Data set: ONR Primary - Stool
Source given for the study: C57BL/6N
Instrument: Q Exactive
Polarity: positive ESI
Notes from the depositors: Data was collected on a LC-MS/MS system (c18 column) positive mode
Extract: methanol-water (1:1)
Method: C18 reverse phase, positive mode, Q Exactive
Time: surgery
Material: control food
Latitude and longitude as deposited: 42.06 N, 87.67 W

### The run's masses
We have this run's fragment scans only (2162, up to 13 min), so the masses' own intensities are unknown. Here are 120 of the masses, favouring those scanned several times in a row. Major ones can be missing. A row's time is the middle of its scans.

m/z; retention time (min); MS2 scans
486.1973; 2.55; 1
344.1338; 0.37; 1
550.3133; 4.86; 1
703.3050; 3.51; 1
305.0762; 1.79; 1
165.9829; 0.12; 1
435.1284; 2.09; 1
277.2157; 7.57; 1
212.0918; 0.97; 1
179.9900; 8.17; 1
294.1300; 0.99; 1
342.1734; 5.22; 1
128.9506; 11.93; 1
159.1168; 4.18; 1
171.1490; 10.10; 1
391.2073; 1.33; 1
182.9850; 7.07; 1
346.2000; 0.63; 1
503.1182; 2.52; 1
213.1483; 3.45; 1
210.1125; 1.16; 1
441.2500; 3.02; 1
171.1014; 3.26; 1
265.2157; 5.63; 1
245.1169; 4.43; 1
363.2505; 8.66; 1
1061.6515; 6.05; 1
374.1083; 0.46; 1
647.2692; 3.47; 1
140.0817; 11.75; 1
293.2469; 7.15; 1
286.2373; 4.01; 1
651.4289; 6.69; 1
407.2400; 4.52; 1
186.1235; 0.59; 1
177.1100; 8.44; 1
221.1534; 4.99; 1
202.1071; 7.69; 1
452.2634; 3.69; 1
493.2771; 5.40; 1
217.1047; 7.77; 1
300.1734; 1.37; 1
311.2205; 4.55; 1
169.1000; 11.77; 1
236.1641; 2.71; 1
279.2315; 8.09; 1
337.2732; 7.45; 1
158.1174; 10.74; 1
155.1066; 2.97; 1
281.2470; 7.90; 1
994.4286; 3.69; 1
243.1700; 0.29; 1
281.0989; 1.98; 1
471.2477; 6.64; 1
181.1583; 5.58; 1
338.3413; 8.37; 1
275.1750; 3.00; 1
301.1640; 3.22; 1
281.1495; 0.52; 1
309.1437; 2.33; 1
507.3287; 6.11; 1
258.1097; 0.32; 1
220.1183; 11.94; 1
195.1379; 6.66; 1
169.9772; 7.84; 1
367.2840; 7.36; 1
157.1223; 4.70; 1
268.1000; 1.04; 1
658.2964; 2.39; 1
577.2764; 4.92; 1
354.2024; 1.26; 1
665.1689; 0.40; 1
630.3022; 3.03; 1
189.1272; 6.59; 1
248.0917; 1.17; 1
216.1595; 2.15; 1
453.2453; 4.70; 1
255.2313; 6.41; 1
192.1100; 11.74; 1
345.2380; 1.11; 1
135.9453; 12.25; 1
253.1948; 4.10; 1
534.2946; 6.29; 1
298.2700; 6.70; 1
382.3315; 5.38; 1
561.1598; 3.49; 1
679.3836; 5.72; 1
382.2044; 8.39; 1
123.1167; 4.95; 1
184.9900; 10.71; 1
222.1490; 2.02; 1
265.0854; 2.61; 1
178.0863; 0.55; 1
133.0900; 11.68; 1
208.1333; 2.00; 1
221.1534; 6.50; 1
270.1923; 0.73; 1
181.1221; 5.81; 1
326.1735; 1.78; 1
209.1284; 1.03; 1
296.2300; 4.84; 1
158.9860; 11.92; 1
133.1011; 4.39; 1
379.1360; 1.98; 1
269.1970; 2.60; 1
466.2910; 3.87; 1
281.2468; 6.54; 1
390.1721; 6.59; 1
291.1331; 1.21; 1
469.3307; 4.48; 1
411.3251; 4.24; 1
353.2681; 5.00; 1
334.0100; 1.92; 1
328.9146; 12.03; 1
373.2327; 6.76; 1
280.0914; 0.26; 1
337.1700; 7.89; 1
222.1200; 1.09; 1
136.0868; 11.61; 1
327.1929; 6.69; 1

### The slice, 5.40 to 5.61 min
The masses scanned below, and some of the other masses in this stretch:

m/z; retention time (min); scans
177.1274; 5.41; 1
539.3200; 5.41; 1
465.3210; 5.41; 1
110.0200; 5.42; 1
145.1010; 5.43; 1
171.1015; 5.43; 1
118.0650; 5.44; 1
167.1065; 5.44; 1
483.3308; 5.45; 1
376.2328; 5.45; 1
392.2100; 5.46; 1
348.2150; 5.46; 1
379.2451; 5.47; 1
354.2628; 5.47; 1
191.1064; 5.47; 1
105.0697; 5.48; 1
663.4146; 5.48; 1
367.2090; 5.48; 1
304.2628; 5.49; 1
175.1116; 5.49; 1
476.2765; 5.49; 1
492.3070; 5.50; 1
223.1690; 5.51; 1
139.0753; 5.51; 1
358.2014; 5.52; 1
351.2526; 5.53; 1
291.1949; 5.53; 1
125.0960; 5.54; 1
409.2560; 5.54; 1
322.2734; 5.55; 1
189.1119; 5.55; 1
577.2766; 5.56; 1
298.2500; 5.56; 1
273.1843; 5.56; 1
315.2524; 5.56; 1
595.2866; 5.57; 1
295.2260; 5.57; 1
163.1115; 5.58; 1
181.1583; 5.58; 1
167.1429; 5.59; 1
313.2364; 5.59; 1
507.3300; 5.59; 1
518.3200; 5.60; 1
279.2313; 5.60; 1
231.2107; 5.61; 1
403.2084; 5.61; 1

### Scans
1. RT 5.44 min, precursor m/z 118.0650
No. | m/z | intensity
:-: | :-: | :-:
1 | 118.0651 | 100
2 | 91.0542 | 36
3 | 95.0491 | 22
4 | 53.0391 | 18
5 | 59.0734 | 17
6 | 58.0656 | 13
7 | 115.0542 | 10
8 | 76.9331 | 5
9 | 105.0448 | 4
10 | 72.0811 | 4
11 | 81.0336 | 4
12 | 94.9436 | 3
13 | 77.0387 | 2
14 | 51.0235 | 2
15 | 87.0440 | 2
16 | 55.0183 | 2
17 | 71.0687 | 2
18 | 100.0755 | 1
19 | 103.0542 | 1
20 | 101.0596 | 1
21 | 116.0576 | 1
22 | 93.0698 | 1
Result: Losses from the precursor: HCN to 91.0542. Assigned product ions: 91.0542 C7H7+, 53.0391 C4H5+. The ion is C8H8N+.

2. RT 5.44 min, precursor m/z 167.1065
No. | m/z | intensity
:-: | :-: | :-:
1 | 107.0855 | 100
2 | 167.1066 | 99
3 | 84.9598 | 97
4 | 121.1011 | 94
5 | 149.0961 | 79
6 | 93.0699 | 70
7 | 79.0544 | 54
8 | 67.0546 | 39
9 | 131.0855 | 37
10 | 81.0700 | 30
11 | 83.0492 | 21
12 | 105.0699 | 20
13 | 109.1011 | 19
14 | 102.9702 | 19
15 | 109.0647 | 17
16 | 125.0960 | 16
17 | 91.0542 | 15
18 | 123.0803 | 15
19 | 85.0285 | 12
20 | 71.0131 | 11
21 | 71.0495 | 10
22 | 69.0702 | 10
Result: The ion is C10H15O2+. (p = 1.00)

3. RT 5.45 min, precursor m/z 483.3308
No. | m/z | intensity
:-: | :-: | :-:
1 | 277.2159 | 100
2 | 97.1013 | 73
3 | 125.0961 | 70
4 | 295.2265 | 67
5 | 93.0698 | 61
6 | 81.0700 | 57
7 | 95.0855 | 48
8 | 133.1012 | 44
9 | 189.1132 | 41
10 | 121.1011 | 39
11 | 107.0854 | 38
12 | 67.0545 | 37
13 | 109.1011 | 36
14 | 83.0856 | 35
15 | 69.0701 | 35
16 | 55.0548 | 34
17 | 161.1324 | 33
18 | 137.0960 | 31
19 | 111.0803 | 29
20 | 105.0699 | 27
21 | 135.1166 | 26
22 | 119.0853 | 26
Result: Tentative composition C27H47O7+. Another ion of the same compound would help confirm this. (p = 0.70)

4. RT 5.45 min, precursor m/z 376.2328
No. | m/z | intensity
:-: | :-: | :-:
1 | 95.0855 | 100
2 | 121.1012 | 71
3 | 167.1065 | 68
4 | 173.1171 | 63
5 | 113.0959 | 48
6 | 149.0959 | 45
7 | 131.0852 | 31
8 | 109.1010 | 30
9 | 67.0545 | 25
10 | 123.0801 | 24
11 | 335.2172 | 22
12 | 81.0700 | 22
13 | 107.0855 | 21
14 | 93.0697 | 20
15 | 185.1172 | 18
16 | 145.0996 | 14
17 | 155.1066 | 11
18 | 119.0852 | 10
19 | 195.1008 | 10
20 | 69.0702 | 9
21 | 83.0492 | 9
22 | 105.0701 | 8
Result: Tentative composition C18H34NO7+. (p = 0.82)

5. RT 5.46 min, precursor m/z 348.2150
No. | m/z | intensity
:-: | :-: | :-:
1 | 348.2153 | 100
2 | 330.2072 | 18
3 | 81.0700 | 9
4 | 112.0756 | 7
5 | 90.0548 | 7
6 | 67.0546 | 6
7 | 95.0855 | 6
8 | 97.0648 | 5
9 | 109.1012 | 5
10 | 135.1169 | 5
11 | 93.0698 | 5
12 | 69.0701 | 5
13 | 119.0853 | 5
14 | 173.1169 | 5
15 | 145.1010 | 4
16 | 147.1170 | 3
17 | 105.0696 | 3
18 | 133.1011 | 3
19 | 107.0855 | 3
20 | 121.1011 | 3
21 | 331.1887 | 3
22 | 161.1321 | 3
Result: Losses from the precursor: NH3 to 331.1887. Assigned product ions: 330.2072 C20H28NO3+, 81.0700 C6H9+. Tentative composition C20H30NO4+. (p = 0.82)

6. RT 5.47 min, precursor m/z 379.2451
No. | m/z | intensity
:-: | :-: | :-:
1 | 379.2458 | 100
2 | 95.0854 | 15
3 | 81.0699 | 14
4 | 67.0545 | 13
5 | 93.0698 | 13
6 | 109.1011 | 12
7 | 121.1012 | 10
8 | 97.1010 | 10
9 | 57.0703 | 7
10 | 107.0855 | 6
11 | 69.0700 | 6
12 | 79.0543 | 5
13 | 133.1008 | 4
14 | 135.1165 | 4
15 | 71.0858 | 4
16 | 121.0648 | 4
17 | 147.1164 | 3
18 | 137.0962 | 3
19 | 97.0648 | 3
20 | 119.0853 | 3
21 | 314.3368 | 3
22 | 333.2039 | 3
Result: Losses from the precursor: C2H6O to 333.2039. Fragments: 121.1012 C9H13+, 109.1011 C8H13+, 95.0854 C7H11+, 93.0698 C7H9+, 81.0699 C6H9+, 67.0545 C5H7+. Tentative composition C20H36NaO5+.

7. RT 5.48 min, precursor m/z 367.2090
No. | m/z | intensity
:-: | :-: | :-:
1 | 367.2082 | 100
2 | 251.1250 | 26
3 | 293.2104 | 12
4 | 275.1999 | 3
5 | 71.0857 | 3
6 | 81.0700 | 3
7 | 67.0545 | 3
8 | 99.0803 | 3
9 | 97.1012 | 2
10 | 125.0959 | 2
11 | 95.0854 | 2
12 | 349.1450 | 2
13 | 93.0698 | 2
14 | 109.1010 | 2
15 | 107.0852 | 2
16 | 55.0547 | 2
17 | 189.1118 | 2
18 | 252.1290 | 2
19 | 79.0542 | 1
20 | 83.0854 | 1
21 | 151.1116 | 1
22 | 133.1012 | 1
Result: Tentative composition C18H32NaO6+. (p = 0.53)

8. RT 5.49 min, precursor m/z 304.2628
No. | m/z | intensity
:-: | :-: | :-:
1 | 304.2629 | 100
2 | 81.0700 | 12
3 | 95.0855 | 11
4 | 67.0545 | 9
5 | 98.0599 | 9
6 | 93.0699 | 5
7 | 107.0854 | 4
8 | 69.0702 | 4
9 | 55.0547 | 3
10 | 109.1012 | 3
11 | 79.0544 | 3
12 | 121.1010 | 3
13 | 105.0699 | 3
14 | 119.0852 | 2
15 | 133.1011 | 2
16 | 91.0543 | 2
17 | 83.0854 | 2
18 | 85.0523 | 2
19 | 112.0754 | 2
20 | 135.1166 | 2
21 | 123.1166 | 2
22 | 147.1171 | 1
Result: Tentative composition C20H34NO+. (p = 0.59)

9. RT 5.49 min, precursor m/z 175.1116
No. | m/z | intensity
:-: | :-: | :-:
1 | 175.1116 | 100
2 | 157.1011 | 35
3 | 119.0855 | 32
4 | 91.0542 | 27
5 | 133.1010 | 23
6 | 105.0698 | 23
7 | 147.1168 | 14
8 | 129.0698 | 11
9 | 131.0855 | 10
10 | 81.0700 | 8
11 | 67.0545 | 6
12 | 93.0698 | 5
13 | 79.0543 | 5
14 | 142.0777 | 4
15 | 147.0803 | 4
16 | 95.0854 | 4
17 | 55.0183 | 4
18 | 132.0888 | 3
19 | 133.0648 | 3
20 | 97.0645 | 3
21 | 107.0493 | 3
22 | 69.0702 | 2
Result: The ion is C12H15O+. (p = 1.00)

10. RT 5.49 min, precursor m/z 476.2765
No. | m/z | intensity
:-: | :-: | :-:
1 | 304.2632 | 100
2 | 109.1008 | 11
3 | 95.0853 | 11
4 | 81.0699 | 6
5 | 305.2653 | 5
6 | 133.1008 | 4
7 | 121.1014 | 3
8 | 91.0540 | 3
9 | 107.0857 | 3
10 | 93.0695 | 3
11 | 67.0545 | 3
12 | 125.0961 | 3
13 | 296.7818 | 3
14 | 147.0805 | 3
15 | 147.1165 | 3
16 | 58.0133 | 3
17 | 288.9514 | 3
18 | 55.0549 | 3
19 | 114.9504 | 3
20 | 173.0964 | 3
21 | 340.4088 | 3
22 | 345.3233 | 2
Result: Peaks explained: 304.2632 C20H34NO+, 109.1008 C8H13+. Ion C23H43NO7P+, likely [M+H]+ of C23H42NO7P; structure open. (p = 0.93). Likely class: Glycerophospholipids.
Chance of each structure for C23H42NO7P [M+H]+:
GP-NAE 18:3, CCC=CCC=CCC=CCCCCCCCC(=O)NCCOP(=O)(O)OCC(O)CO (0.52)
something else (0.48)

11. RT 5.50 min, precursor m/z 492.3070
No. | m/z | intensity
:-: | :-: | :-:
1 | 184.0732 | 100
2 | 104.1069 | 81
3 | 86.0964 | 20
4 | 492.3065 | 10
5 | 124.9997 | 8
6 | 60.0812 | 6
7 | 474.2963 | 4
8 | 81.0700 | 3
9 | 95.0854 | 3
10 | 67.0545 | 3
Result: Fragments are those of a lysophosphatidylcholine. Mass fits LPC 16:2, C24H46NO7P, as [M+H]+.

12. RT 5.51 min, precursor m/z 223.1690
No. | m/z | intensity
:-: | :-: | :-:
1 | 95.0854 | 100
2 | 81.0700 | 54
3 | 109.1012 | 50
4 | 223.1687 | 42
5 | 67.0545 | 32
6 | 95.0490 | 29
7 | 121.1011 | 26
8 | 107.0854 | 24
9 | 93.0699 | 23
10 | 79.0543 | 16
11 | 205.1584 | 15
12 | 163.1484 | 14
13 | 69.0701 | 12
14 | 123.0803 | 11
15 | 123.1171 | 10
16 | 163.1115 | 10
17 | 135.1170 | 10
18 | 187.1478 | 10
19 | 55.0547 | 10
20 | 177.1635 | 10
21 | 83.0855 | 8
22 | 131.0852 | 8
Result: The ion is C14H23O2+. (p = 1.00)

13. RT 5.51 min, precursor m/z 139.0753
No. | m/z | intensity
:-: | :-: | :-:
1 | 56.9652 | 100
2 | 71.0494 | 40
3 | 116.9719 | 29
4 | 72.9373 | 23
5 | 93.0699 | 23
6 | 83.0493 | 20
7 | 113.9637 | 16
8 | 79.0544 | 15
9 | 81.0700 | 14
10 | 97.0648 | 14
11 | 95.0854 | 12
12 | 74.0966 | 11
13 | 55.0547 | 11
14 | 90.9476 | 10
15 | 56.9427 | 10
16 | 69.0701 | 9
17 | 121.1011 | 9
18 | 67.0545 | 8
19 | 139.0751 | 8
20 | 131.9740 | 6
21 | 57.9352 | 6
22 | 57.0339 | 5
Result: Losses from the precursor: C2H2O to 97.0648, CO2 to 95.0854, CH2O2 to 93.0699, C2H4O2 to 79.0544. Fragments: 93.0699 C7H9+, 71.0494 C4H7O+. The ion is C8H11O2+. Much of the strong signal is not assigned to this ion.

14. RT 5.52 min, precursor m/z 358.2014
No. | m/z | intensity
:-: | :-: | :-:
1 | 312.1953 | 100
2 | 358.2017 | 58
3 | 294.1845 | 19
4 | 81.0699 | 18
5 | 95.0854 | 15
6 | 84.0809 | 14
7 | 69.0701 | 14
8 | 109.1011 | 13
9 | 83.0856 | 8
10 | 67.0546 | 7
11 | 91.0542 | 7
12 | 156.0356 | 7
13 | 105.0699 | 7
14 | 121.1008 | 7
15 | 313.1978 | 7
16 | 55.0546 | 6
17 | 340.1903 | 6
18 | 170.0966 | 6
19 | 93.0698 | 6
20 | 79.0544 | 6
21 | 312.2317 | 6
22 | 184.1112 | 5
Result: The ion is C21H28NO4+. (p = 0.99)

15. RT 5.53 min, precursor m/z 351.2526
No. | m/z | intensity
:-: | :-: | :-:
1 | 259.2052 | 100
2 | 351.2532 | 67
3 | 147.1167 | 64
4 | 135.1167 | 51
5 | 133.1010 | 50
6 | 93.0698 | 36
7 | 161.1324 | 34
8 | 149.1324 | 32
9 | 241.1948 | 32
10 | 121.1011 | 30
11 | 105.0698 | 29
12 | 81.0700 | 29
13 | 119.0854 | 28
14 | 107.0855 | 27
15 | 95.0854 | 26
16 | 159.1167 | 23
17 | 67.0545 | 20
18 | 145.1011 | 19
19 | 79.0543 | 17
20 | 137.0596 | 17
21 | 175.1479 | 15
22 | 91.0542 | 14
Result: Ion C21H35O4+, likely [M+H]+ of C21H34O4; structure open. (p = 0.93)

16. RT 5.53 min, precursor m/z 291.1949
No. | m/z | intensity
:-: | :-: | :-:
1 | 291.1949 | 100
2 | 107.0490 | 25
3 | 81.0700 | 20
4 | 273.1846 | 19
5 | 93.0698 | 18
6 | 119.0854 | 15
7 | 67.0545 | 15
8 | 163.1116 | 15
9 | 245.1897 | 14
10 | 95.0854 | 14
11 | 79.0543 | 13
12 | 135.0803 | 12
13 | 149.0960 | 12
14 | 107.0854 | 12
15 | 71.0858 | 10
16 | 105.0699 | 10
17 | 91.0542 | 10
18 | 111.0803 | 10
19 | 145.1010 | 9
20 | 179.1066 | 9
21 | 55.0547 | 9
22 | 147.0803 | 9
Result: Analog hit: FA 18:4 | [M+H]+ | delta +13.9793 | +O -H2. Ion C18H27O3+, neutral C18H26O3. Suggests CH2 oxidized to a carbonyl. The formula is firmer than the structure.

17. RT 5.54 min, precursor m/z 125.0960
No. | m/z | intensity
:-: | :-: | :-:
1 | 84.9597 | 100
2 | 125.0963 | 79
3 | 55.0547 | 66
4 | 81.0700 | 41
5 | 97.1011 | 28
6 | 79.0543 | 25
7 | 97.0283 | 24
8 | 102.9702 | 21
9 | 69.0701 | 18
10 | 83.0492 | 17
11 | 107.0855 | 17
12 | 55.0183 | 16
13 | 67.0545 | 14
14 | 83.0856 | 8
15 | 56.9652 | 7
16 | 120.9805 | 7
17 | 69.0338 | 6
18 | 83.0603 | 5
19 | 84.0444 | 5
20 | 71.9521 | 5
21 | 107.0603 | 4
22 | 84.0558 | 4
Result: Losses from the precursor: H2O to 107.0855, CO to 97.1011, C3H6 to 83.0492, C2H6O to 79.0543. Fragments: 97.1011 C7H13+, 81.0700 C6H9+, 55.0547 C4H7+. The ion is C8H13O+. (p = 1.00)

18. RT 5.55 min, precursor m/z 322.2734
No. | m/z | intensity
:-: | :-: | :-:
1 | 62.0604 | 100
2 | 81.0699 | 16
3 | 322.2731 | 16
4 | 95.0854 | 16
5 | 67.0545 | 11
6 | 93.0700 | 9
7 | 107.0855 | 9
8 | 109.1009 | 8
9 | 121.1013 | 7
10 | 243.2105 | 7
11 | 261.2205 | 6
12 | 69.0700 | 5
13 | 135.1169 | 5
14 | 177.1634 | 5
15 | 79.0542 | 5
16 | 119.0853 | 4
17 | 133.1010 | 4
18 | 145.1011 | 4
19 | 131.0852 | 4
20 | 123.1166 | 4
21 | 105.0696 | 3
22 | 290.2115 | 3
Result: Fragments: 95.0854 C7H11+, 81.0699 C6H9+, 67.0545 C5H7+, 62.0604 C2H8NO+. A weak lead: NAE 18:3, C20H35NO2, [M+H]+. (p = 0.98)

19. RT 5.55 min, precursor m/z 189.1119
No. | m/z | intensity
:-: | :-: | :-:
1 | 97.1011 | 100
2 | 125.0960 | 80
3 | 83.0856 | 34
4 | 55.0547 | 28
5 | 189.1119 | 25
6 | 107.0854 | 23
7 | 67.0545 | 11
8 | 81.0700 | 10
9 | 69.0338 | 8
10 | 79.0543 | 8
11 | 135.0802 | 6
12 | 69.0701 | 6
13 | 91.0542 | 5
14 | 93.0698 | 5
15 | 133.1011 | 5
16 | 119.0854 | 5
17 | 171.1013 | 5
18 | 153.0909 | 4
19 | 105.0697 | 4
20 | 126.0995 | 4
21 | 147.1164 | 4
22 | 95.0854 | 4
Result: [M+H]+ of Azelaic acid (C9H16O4); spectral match. C(CCCCC(=O)O)CCC(=O)O Lipid shorthand: FA 9:1;O2. Stereochemistry is not determined. Belongs to Fatty Acyls.

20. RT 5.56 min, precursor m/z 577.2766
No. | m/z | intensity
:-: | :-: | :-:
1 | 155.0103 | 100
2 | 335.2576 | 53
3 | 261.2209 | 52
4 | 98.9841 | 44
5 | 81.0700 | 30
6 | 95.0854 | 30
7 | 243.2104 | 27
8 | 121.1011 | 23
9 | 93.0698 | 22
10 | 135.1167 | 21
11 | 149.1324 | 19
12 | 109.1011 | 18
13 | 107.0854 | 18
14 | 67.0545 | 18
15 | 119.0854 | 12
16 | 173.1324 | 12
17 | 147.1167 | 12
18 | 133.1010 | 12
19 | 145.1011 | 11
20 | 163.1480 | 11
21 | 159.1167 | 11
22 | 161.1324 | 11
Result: Tentative composition C27H46O11P+. (p = 0.78)

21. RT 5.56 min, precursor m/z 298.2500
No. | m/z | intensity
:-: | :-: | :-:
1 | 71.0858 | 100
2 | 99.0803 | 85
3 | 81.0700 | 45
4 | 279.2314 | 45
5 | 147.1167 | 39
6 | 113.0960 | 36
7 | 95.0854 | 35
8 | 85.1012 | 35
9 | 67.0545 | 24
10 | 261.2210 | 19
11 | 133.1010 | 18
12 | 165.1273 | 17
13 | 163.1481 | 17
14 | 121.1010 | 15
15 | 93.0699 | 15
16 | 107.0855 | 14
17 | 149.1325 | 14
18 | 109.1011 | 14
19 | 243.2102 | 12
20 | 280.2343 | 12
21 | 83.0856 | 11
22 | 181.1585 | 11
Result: Small ions: 147.1167 C11H15+, 113.0960 C7H13O+, 99.0803 C6H11O+, 81.0700 C6H9+, 71.0858 C5H11+.

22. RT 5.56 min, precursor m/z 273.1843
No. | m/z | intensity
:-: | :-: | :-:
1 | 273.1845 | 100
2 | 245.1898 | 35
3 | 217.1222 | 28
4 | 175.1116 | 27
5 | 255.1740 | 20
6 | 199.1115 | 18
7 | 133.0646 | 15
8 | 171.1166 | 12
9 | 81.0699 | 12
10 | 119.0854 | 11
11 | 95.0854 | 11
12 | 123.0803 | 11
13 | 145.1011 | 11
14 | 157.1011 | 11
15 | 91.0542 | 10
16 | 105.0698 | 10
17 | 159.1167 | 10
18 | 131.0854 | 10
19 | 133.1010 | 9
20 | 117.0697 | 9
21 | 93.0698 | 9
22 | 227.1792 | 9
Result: Comes out with scan 16, and together they fit one molecule, C18H26O3, as [M+H]+ there and [M+H-H2O]+ here. The ion is then C18H25O2+.

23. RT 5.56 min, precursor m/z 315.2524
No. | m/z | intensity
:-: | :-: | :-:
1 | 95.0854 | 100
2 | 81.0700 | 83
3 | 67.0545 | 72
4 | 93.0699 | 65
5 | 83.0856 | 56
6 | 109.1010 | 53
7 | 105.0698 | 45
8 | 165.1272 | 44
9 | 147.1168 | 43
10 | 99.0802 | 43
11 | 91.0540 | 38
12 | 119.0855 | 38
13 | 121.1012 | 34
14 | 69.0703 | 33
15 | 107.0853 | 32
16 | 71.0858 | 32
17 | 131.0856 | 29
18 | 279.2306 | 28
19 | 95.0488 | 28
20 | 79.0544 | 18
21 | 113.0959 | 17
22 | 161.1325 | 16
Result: Ion C18H35O4+, likely [M+H]+ of C18H34O4; structure open. (p = 0.88)

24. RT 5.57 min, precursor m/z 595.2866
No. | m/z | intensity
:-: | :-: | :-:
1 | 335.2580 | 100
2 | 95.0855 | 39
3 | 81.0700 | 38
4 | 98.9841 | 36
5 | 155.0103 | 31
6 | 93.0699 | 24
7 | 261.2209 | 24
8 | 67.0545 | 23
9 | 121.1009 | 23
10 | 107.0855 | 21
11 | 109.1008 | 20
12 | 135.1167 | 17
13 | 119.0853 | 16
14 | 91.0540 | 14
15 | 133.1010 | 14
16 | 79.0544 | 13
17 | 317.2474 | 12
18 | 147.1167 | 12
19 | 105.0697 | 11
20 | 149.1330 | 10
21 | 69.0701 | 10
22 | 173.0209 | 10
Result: A weak lead: LPI 18:3, C27H47O12P, [M+H]+. (p = 0.63)

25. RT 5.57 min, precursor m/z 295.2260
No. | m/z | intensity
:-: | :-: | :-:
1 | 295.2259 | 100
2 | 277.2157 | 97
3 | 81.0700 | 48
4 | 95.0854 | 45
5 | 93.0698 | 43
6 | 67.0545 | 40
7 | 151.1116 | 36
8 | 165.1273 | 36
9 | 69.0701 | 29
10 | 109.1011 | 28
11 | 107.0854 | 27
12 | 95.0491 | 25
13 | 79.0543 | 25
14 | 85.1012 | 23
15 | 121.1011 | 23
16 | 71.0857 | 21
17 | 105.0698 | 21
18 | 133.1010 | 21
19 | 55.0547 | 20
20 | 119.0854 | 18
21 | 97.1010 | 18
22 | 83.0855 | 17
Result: Fragment formulas: 277.2157 C18H29O2+, 81.0700 C6H9+. The ion is C18H31O3+. (p = 1.00)

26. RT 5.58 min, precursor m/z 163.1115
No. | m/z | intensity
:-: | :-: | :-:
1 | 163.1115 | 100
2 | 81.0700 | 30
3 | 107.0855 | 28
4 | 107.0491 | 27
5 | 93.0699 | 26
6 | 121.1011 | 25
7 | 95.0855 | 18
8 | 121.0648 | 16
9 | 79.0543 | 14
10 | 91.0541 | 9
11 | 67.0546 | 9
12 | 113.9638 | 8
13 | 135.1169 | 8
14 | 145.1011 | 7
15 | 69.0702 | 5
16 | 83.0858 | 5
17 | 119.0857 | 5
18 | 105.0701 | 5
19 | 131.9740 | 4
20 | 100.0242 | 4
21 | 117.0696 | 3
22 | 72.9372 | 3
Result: Assigned ions: 121.1011 C9H13+, 107.0855 C8H11+, 107.0491 C7H7O+, 95.0855 C7H11+, 93.0699 C7H9+, 81.0700 C6H9+. The ion is C11H15O+. (p = 1.00)

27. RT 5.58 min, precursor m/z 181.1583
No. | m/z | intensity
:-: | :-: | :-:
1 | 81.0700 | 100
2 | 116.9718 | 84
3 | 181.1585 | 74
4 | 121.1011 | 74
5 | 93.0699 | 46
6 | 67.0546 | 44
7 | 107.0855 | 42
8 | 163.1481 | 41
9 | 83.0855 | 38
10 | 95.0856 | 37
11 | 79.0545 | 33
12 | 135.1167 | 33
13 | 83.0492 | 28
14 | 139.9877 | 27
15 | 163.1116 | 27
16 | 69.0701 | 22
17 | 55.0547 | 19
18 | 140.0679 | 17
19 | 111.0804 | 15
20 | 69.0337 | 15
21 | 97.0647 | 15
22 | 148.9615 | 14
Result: Losses from the precursor: H2O to 163.1481, C2H6O to 135.1167. Small ions: 121.1011 C9H13+, 107.0855 C8H11+, 93.0699 C7H9+, 81.0700 C6H9+, 67.0546 C5H7+.

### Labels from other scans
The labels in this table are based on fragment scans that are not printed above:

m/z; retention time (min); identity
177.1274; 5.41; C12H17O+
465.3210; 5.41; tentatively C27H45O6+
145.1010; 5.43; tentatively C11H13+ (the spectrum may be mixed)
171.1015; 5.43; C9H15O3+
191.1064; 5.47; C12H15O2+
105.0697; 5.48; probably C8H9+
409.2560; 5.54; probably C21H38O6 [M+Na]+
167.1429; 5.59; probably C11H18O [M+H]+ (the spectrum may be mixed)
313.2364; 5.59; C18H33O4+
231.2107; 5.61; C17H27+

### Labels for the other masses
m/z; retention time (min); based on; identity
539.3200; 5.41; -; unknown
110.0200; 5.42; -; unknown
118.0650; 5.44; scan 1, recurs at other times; probably C8H8N+ (perhaps background, or a peak's tail)
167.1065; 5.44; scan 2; C10H15O2+
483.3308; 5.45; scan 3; tentatively C27H47O7+
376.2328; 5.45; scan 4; tentatively C18H34NO7+
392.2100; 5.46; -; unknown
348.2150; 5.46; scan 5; tentatively C20H30NO4+
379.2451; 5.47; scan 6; tentatively C20H36NaO5+
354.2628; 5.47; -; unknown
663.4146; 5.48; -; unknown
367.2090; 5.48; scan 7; tentatively C18H32NaO6+
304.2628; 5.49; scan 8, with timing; probably [M+H-H2O]+ of the molecule that gives 322.2734 (tentatively NAE 18:3)
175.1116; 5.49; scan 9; C12H15O+
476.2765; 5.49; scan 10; probably C23H42NO7P [M+H]+
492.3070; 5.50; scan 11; LPC 16:2, C24H46NO7P [M+H]+
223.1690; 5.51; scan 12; C14H23O2+
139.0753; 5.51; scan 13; probably C8H11O2+ (the spectrum may be mixed)
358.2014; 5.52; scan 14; C21H28NO4+
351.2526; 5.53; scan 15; probably C21H34O4 [M+H]+
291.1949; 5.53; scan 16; probably C18H26O3 [M+H]+
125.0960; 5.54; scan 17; C8H13O+
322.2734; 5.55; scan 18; tentatively NAE 18:3, C20H35NO2 [M+H]+
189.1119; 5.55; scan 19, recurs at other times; putatively Azelaic acid, C9H16O4 [M+H]+ (perhaps background, or a peak's tail)
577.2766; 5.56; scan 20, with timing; probably [M+H-H2O]+ of the molecule that gives 595.2866 (tentatively LPI 18:3)
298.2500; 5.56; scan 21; unknown
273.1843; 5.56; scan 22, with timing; probably [M+H-H2O]+ of the molecule that gives 291.1949 (C18H26O3)
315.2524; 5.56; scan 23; probably C18H34O4 [M+H]+
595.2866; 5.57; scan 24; tentatively LPI 18:3, C27H47O12P [M+H]+
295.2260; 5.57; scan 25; C18H31O3+
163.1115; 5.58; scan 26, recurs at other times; C11H15O+ (perhaps background, or a peak's tail)
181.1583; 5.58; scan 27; unknown
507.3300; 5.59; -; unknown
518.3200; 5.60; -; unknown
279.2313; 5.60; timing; probably [M+H-2H2O]+ of the molecule that gives 315.2524 (C18H34O4)
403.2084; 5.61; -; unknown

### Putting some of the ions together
- At 5.53 min, 2 masses probably come from one molecule, C18H26O3: 291.1949 [M+H]+ and 273.1843 [M+H-H2O]+.
- At 5.55 min, 2 masses probably come from one molecule, tentatively NAE 18:3 (C20H35NO2): 322.2734 [M+H]+ and 304.2628 [M+H-H2O]+.
- At 5.56 min, 2 masses probably come from one molecule, C18H34O4: 315.2524 [M+H]+ and 279.2313 [M+H-2H2O]+.
- At 5.57 min, 2 masses probably come from one molecule, tentatively LPI 18:3 (C27H47O12P): 595.2866 [M+H]+ and 577.2766 [M+H-H2O]+.